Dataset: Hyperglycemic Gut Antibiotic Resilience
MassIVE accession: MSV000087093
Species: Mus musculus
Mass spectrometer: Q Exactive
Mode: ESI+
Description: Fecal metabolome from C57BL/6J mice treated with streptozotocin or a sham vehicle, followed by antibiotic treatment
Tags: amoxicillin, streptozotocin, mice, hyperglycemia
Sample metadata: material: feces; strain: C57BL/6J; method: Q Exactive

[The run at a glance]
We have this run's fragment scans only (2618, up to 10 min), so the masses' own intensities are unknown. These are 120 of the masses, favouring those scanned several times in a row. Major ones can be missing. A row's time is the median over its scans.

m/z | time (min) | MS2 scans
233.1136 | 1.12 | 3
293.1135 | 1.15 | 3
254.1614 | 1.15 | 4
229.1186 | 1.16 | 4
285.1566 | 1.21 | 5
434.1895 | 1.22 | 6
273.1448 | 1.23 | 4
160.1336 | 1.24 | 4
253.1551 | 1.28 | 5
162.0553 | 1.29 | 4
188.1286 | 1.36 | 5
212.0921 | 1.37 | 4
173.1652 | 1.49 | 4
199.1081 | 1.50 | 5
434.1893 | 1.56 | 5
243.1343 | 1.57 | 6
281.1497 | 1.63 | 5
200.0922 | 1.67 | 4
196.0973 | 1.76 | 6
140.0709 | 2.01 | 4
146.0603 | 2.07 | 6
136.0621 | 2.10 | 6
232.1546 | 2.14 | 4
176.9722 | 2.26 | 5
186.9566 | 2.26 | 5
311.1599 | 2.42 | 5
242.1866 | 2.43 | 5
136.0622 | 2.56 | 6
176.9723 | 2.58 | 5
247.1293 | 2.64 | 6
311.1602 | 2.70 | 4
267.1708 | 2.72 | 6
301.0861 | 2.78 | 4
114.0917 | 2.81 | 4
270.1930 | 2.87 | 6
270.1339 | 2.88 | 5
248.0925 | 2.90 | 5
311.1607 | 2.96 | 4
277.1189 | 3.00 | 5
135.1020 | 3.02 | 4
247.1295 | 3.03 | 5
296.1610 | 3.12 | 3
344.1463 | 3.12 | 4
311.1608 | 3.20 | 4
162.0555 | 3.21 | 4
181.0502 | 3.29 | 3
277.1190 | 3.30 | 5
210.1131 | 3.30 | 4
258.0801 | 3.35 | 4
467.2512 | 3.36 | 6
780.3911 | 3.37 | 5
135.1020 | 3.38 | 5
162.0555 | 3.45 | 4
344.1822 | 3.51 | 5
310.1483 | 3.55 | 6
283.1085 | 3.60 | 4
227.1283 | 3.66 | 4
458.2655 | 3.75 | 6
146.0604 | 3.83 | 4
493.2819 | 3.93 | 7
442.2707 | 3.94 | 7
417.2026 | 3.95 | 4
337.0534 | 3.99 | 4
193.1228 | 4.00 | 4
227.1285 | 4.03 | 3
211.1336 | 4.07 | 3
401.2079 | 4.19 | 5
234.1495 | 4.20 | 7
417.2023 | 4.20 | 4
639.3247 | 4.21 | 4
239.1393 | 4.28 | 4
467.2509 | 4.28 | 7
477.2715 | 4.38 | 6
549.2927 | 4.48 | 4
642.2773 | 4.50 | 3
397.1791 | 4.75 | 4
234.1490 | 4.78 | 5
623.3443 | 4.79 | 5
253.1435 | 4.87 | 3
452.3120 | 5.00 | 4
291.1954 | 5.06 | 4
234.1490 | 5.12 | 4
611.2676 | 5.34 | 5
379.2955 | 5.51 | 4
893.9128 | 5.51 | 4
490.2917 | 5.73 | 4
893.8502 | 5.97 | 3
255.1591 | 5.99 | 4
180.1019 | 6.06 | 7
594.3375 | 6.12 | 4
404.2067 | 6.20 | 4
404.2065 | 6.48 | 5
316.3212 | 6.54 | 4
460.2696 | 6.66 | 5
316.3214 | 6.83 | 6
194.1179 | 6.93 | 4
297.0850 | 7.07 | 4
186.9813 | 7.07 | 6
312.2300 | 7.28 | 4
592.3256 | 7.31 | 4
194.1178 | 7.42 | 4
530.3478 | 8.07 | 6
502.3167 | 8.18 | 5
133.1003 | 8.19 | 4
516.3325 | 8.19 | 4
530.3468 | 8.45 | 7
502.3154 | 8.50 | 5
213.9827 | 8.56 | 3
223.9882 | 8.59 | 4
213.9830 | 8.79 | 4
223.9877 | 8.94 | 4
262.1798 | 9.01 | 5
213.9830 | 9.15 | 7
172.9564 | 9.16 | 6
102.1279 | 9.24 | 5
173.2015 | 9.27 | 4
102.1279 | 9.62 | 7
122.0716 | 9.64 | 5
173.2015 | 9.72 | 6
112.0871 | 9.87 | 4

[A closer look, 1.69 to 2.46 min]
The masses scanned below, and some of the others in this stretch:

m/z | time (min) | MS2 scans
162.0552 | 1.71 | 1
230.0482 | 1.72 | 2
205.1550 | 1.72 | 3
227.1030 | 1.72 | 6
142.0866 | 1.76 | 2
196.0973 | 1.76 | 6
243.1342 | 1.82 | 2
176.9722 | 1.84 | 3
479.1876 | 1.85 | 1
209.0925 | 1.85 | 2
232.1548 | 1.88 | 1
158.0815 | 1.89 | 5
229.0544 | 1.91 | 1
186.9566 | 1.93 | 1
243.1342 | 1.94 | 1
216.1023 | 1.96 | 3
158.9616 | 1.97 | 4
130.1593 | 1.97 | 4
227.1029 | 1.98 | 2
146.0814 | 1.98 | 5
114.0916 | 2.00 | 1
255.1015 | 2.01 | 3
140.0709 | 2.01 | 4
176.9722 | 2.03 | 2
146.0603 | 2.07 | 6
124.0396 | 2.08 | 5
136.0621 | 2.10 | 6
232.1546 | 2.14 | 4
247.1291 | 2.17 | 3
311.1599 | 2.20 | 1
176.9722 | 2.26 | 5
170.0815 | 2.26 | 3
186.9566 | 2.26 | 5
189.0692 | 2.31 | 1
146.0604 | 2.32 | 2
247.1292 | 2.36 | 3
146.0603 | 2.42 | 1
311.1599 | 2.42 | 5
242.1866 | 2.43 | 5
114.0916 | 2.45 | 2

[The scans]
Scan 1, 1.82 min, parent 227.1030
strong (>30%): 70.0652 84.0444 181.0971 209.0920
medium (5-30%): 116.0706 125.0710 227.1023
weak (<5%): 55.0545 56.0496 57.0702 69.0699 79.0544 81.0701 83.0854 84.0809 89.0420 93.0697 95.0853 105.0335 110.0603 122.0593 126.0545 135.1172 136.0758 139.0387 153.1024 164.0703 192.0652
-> Tentatively Cyclo(Pro-Glu), O=C(O)CCC1NC(=O)C2CCCN2C1=O or a related isomer (C10H14N2O4, [M+H]+). Confidence 0.69. Likely class: Carboxylic acids and derivatives.
Peak formulas, by exact mass: 70.0652: C4H8N+; 84.0444: C4H6NO+; 84.0809: C5H10N+; 116.0706: C5H10NO2+; 125.0710: C6H9N2O+; 181.0971: C9H13N2O2+ (loss of CH2O2); 209.0920: C10H13N2O3+ (loss of H2O); 227.1023: C10H15N2O4+ precursor

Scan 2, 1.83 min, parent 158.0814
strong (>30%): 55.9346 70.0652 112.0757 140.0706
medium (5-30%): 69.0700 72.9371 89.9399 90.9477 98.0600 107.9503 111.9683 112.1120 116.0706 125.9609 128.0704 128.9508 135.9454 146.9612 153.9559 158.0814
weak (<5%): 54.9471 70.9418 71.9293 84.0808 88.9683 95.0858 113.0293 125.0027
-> [M+H]+ of C7H11NO3, probably N-acetylproline, CC(=O)N1CCCC1C(=O)O. Confidence 0.70.
Chance of each structure for C7H11NO3 [M+H]+: N-acetylproline, CC(=O)N1CCCC1C(=O)O 70%; something else 30%
Peak formulas, by exact mass: 69.0700: C5H9+ (loss of C2H3NO3); 70.0652: C4H8N+ pyrrolinium (proline/pyrrolidine immonium); 98.0600: C5H8NO+ (loss of C2H4O2); 112.0757: C6H10NO+ (loss of CH2O2); 116.0706: C5H10NO2+ (loss of C2H2O); 128.0704: C6H10NO2+ (loss of CH2O); 140.0706: C7H10NO2+ (loss of H2O); 158.0814: C7H12NO3+ precursor

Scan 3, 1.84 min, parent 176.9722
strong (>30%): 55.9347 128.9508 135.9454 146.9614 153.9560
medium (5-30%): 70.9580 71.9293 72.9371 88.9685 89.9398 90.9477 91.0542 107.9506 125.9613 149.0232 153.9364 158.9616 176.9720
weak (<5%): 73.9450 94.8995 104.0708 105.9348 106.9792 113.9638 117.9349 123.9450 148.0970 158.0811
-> Reads as inorganic or metal-containing ion. Confidence 0.80.

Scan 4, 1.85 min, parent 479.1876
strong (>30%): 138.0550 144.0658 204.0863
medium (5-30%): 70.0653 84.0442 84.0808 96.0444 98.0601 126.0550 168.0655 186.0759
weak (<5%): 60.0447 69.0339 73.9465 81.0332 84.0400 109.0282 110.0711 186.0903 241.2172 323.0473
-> [M+H-H2O]+ of C19H32N2O13; probably (NAG)(NAM)-None, CC(=O)NC1C(OC2C(CO)OC(O)C(NC(C)=O)C2OC(C)C(=O)O)OC(CO)C(O)C1O or a near isomer. Confidence 0.80. Likely class: Organooxygen compounds.
Chance of each structure: (NAG)(NAM)-None, CC(=O)NC1C(OC2C(CO)OC(O)C(NC(C)=O)C2OC(C)C(=O)O)OC(CO)C(O)C1O as [M+H-H2O]+ 47%; (NAG)(anNAM)-None, CC(=O)NC1C(OC2C3COC(O3)C(NC(C)=O)C2OC(C)C(=O)O)OC(CO)C(O)C1O as [M+H]+ 7%; beta-MurNAc-(1->4)-GlcpNAc, CC(=O)NC1C(O)OC(CO)C(OC2OC(CO)C(O)C(OC(C)C(=O)O)C2NC(C)=O)C1O as [M+H-H2O]+ 7%; CC(=O)NC1C(OC(=O)C(C)OC2C(O)C(CO)OC(O)C2NC(C)=O)OC(CO)C(O)C1O as [M+H-H2O]+ 3%; something else 36%
Peak formulas, by exact mass: 70.0653: C4H8N+; 84.0442: C4H6NO+; 84.0808: C5H10N+; 96.0444: C5H6NO+; 98.0601: C5H8NO+; 126.0550: C6H8NO2+; 138.0550: C7H8NO2+; 144.0658: C6H10NO3+; 168.0655: C8H10NO3+; 186.0759: C8H12NO4+; 204.0863: C8H14NO5+

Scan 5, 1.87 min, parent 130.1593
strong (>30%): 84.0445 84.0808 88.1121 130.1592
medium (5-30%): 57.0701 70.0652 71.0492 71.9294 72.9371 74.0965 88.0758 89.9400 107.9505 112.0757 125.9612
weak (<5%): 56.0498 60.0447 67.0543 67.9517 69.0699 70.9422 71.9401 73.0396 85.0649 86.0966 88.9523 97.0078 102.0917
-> Tentative composition C8H20N+. Possibly formed in the source.

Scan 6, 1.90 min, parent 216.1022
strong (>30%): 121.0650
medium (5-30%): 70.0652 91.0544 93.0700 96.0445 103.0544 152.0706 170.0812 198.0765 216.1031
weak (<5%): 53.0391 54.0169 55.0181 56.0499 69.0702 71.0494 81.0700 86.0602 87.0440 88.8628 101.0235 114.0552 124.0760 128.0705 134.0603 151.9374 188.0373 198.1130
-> Ion C13H14NO2+, likely [M+H]+ of C13H13NO2; structure open. Confidence 0.78.
Chance of each structure for C13H14NO2 [M]+: Oc1ccc(CC[n+]2cccc(O)c2)cc1 (in silico) 19%; something else 81%
Peak formulas, by exact mass: 70.0652: C4H8N+; 91.0544: C7H7+; 93.0700: C7H9+; 96.0445: C5H6NO+; 103.0544: C8H7+; 121.0650: C8H9O+ (loss of C5H5NO); 124.0760: C7H10NO+ (loss of C6H4O); 152.0706: C8H10NO2+ (loss of C5H4); 216.1031: C13H14NO2+ precursor

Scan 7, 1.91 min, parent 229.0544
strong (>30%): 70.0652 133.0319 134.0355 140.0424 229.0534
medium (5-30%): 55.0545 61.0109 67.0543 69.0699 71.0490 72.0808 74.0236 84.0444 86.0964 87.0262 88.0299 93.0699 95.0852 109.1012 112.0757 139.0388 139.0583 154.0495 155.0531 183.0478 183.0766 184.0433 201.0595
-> Tentative composition C9H10NO6+. What was isolated is the M+1 isotope of that ion.

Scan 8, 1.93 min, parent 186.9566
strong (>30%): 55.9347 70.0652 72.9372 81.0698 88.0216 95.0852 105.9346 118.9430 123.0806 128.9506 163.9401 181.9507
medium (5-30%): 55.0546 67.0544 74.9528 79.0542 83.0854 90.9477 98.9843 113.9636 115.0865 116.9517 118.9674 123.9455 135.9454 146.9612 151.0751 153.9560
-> Reads as inorganic or metal-containing ion. Confidence 0.80.

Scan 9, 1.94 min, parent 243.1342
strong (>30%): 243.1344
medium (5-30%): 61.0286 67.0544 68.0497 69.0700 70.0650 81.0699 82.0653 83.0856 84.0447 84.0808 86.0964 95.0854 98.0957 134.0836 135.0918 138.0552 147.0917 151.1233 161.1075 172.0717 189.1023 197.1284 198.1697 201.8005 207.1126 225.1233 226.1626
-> Ion C11H19N2O4+, likely [M+H]+ of C11H18N2O4; structure open. Confidence 0.87.
Peak formulas, by exact mass: 61.0286: C2H5O2+; 67.0544: C5H7+; 68.0497: C4H6N+; 69.0700: C5H9+; 70.0650: C4H8N+; 81.0699: C6H9+; 82.0653: C5H8N+; 83.0856: C6H11+; 84.0447: C4H6NO+; 84.0808: C5H10N+; 86.0964: C5H12N+; 95.0854: C7H11+; 98.0957: C6H12N+; 134.0836: C8H10N2+•; 135.0918: C8H11N2+; 138.0552: C7H8NO2+; 147.0917: C9H11N2+; 151.1233: C9H15N2+ (loss of C2H4O4); 161.1075: C10H13N2+; 189.1023: C11H13N2O+ (loss of 3 H2O); 197.1284: C10H17N2O2+ (loss of CH2O2); 207.1126: C11H15N2O2+ (loss of 2 H2O); 225.1233: C11H17N2O3+ (loss of H2O); 243.1344: C11H19N2O4+ precursor

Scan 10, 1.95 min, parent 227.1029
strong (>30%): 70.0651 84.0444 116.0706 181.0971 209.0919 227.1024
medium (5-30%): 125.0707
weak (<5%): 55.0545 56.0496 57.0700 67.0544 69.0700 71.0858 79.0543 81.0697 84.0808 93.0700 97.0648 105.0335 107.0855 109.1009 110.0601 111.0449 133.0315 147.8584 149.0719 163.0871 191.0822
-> Level 2: PyroGlu-Pro | C10H14N2O4 | [M+H]+ | O=C1CCC(C(=O)N2CCCC2C(=O)O)N1. (Carboxylic acids and derivatives).
Peak formulas, by exact mass: 56.0496: C3H6N+; 70.0651: C4H8N+ pyrrolinium (proline/pyrrolidine immonium); 84.0444: C4H6NO+ (piece *C1CCC(=O)N1); 84.0808: C5H10N+; 116.0706: C5H10NO2+; 125.0707: C6H9N2O+; 181.0971: C9H13N2O2+ (loss of CH2O2); 209.0919: C10H13N2O3+ (loss of H2O); 227.1024: C10H15N2O4+ precursor

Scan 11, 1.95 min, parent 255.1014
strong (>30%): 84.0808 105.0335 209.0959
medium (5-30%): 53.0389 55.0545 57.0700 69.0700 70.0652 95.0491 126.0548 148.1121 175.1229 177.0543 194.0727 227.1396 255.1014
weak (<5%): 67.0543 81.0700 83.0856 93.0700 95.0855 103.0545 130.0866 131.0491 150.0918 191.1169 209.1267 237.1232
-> Losses from the precursor: CH2O2 to 209.0959. By mass alone: 148.1121 C10H14N+, 95.0491 C6H7O+, 84.0808 C5H10N+, 70.0652 C4H8N+, 69.0700 C5H9+, 57.0700 C4H9+, 55.0545 C4H7+, 53.0389 C4H5+. Often a marker: 84.0808 (lysine or pipecolate immonium); isomers are possible. Tentative formulas, best first: C8H19N2O5S+ 0.19.

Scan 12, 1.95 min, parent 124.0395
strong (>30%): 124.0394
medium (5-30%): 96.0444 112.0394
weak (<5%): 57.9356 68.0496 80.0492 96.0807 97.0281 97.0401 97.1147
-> The ion is C6H6NO2+. Confidence 0.98.
Peak formulas, by exact mass: 68.0496: C4H6N+ (loss of C2O2); 80.0492: C5H6N+ (loss of CO2); 96.0444: C5H6NO+ (loss of CO); 97.0281: C5H5O2+ (loss of HCN); 124.0394: C6H6NO2+ precursor

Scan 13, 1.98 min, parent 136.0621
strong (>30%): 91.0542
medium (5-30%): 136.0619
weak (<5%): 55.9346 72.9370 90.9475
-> The ion is C5H6N5+. Some main peaks are unassigned, so the spectrum may be mixed.

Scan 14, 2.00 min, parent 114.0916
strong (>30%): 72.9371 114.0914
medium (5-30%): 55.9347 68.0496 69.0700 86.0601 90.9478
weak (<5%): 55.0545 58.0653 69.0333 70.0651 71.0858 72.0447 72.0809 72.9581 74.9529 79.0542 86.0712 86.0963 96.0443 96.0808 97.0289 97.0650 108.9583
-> Ion C6H12NO+, likely [M+H]+ of C6H11NO; structure open.

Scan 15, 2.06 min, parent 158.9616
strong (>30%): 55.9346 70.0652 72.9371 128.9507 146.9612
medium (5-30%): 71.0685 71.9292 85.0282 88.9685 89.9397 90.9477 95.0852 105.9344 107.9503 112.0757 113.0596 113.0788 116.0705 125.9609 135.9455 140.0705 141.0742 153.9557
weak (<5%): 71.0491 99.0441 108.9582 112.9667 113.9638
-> Reads as salt cluster ion. Confidence 0.80.

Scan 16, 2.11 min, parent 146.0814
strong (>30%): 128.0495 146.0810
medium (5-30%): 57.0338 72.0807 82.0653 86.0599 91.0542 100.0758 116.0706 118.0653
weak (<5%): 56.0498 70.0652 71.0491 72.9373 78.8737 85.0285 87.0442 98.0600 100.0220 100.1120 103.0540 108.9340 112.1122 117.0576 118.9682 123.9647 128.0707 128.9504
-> Ion C6H12NO3+, likely [M+H]+ of C6H11NO3; structure open.

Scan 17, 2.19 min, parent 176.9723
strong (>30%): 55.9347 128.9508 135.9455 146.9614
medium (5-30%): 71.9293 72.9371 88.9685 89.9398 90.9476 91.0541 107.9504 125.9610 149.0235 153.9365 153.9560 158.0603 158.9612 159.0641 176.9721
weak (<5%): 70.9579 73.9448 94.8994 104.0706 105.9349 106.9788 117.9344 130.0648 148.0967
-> Reads as inorganic or metal-containing ion. Confidence 0.80.

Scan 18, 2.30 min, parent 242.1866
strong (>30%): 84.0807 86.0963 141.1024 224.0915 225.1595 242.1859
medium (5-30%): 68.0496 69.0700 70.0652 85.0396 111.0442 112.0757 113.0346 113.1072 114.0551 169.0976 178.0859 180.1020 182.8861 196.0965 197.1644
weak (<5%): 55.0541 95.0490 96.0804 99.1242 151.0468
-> Tentative composition C12H24N3O2+. Confidence 0.54.
Chance of each structure for C12H23N3O2 [M+H]+: 3-(4-aminobutyl)-6-(2-methylpropyl)piperazine-2,5-dione, CC(C)CC1NC(=O)C(CCCCN)NC1=O 26%; 3-(4-aminobutyl)-6-[(2S)-butan-2-yl]piperazine-2,5-dione, CCC(C)C1NC(=O)C(CCCCN)NC1=O (in silico) 3%; something else 71%
Peak formulas, by exact mass: 55.0541: C4H7+; 68.0496: C4H6N+; 69.0700: C5H9+; 70.0652: C4H8N+; 84.0807: C5H10N+; 85.0396: C3H5N2O+; 86.0963: C5H12N+; 95.0490: C6H7O+; 96.0804: C6H10N+; 111.0442: C6H7O2+; 112.0757: C6H10NO+; 113.0346: C4H5N2O2+; 113.1072: C6H13N2+; 114.0551: C5H8NO2+; 141.1024: C7H13N2O+; 169.0976: C8H13N2O2+ (loss of C4H11N); 197.1644: C11H21N2O+ (loss of CH3NO); 225.1595: C12H21N2O2+ (loss of NH3); 242.1859: C12H24N3O2+ precursor

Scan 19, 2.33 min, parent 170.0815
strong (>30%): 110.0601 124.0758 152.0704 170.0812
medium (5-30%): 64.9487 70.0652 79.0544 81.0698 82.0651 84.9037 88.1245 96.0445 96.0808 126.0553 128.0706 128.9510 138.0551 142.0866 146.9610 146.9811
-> The ion is C8H12NO3+. Confidence 0.98.
Peak formulas, by exact mass: 70.0652: C4H8N+; 79.0544: C6H7+ (loss of C2H5NO3); 81.0698: C6H9+ (loss of C2H3NO3); 82.0651: C5H8N+ (loss of C3H4O3); 96.0445: C5H6NO+ (loss of C3H6O2); 96.0808: C6H10N+ (loss of C2H2O3); 110.0601: C6H8NO+ (loss of C2H4O2); 124.0758: C7H10NO+ (loss of CH2O2); 126.0553: C6H8NO2+ (loss of C2H4O); 128.0706: C6H10NO2+ (loss of C2H2O); 138.0551: C7H8NO2+ (loss of CH4O); 142.0866: C7H12NO2+ (loss of CO); 152.0704: C8H10NO2+ (loss of H2O); 170.0812: C8H12NO3+ precursor

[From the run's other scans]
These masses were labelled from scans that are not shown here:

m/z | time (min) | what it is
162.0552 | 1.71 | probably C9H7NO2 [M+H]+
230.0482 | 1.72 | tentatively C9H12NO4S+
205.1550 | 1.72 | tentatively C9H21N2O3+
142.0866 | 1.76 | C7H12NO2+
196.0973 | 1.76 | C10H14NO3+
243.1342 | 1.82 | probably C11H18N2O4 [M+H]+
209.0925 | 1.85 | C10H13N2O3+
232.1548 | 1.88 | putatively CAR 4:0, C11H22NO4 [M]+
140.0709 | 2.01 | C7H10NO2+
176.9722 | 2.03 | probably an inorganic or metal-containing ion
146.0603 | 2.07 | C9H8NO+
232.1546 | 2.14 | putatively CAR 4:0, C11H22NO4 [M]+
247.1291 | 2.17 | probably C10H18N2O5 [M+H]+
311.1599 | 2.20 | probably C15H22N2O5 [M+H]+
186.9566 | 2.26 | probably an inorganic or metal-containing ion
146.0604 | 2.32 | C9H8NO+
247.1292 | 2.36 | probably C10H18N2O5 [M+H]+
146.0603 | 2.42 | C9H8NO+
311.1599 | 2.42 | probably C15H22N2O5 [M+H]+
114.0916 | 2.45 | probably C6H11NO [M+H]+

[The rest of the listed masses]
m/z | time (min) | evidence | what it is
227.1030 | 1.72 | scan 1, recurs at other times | tentatively Cyclo(Pro-Glu) or an isomer, C10H14N2O4 [M+H]+ (perhaps background, or a peak's tail)
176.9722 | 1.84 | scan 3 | probably an inorganic or metal-containing ion
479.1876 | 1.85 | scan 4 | likely (NAG)(NAM)-None or an isomer, C19H32N2O13 [M+H-H2O]+
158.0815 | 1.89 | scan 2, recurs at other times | likely N-acetylproline, C7H11NO3 [M+H]+ (perhaps background, or a peak's tail)
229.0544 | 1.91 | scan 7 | perhaps an isotope peak of C9H10NO6+
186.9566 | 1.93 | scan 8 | probably an inorganic or metal-containing ion
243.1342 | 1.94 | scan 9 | probably C11H18N2O4 [M+H]+
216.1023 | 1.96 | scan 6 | probably C13H13NO2 [M+H]+
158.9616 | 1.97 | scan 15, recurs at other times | probably a salt cluster ion (perhaps background, or a peak's tail)
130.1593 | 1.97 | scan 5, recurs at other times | tentatively C8H20N+ (perhaps background, or a peak's tail)
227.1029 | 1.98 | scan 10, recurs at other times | putatively PyroGlu-Pro, C10H14N2O4 [M+H]+ (perhaps background, or a peak's tail)
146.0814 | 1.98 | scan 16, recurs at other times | probably C6H11NO3 [M+H]+ (perhaps background, or a peak's tail)
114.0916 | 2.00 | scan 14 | probably C6H11NO [M+H]+
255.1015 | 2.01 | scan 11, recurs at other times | not assigned (perhaps background, or a peak's tail)
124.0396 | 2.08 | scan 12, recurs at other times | C6H6NO2+ (perhaps background, or a peak's tail)
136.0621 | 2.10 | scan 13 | probably C5H6N5+ (the spectrum may be mixed)
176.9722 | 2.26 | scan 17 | probably an inorganic or metal-containing ion
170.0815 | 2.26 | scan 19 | C8H12NO3+
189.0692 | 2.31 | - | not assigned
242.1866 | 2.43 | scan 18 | tentatively C12H24N3O2+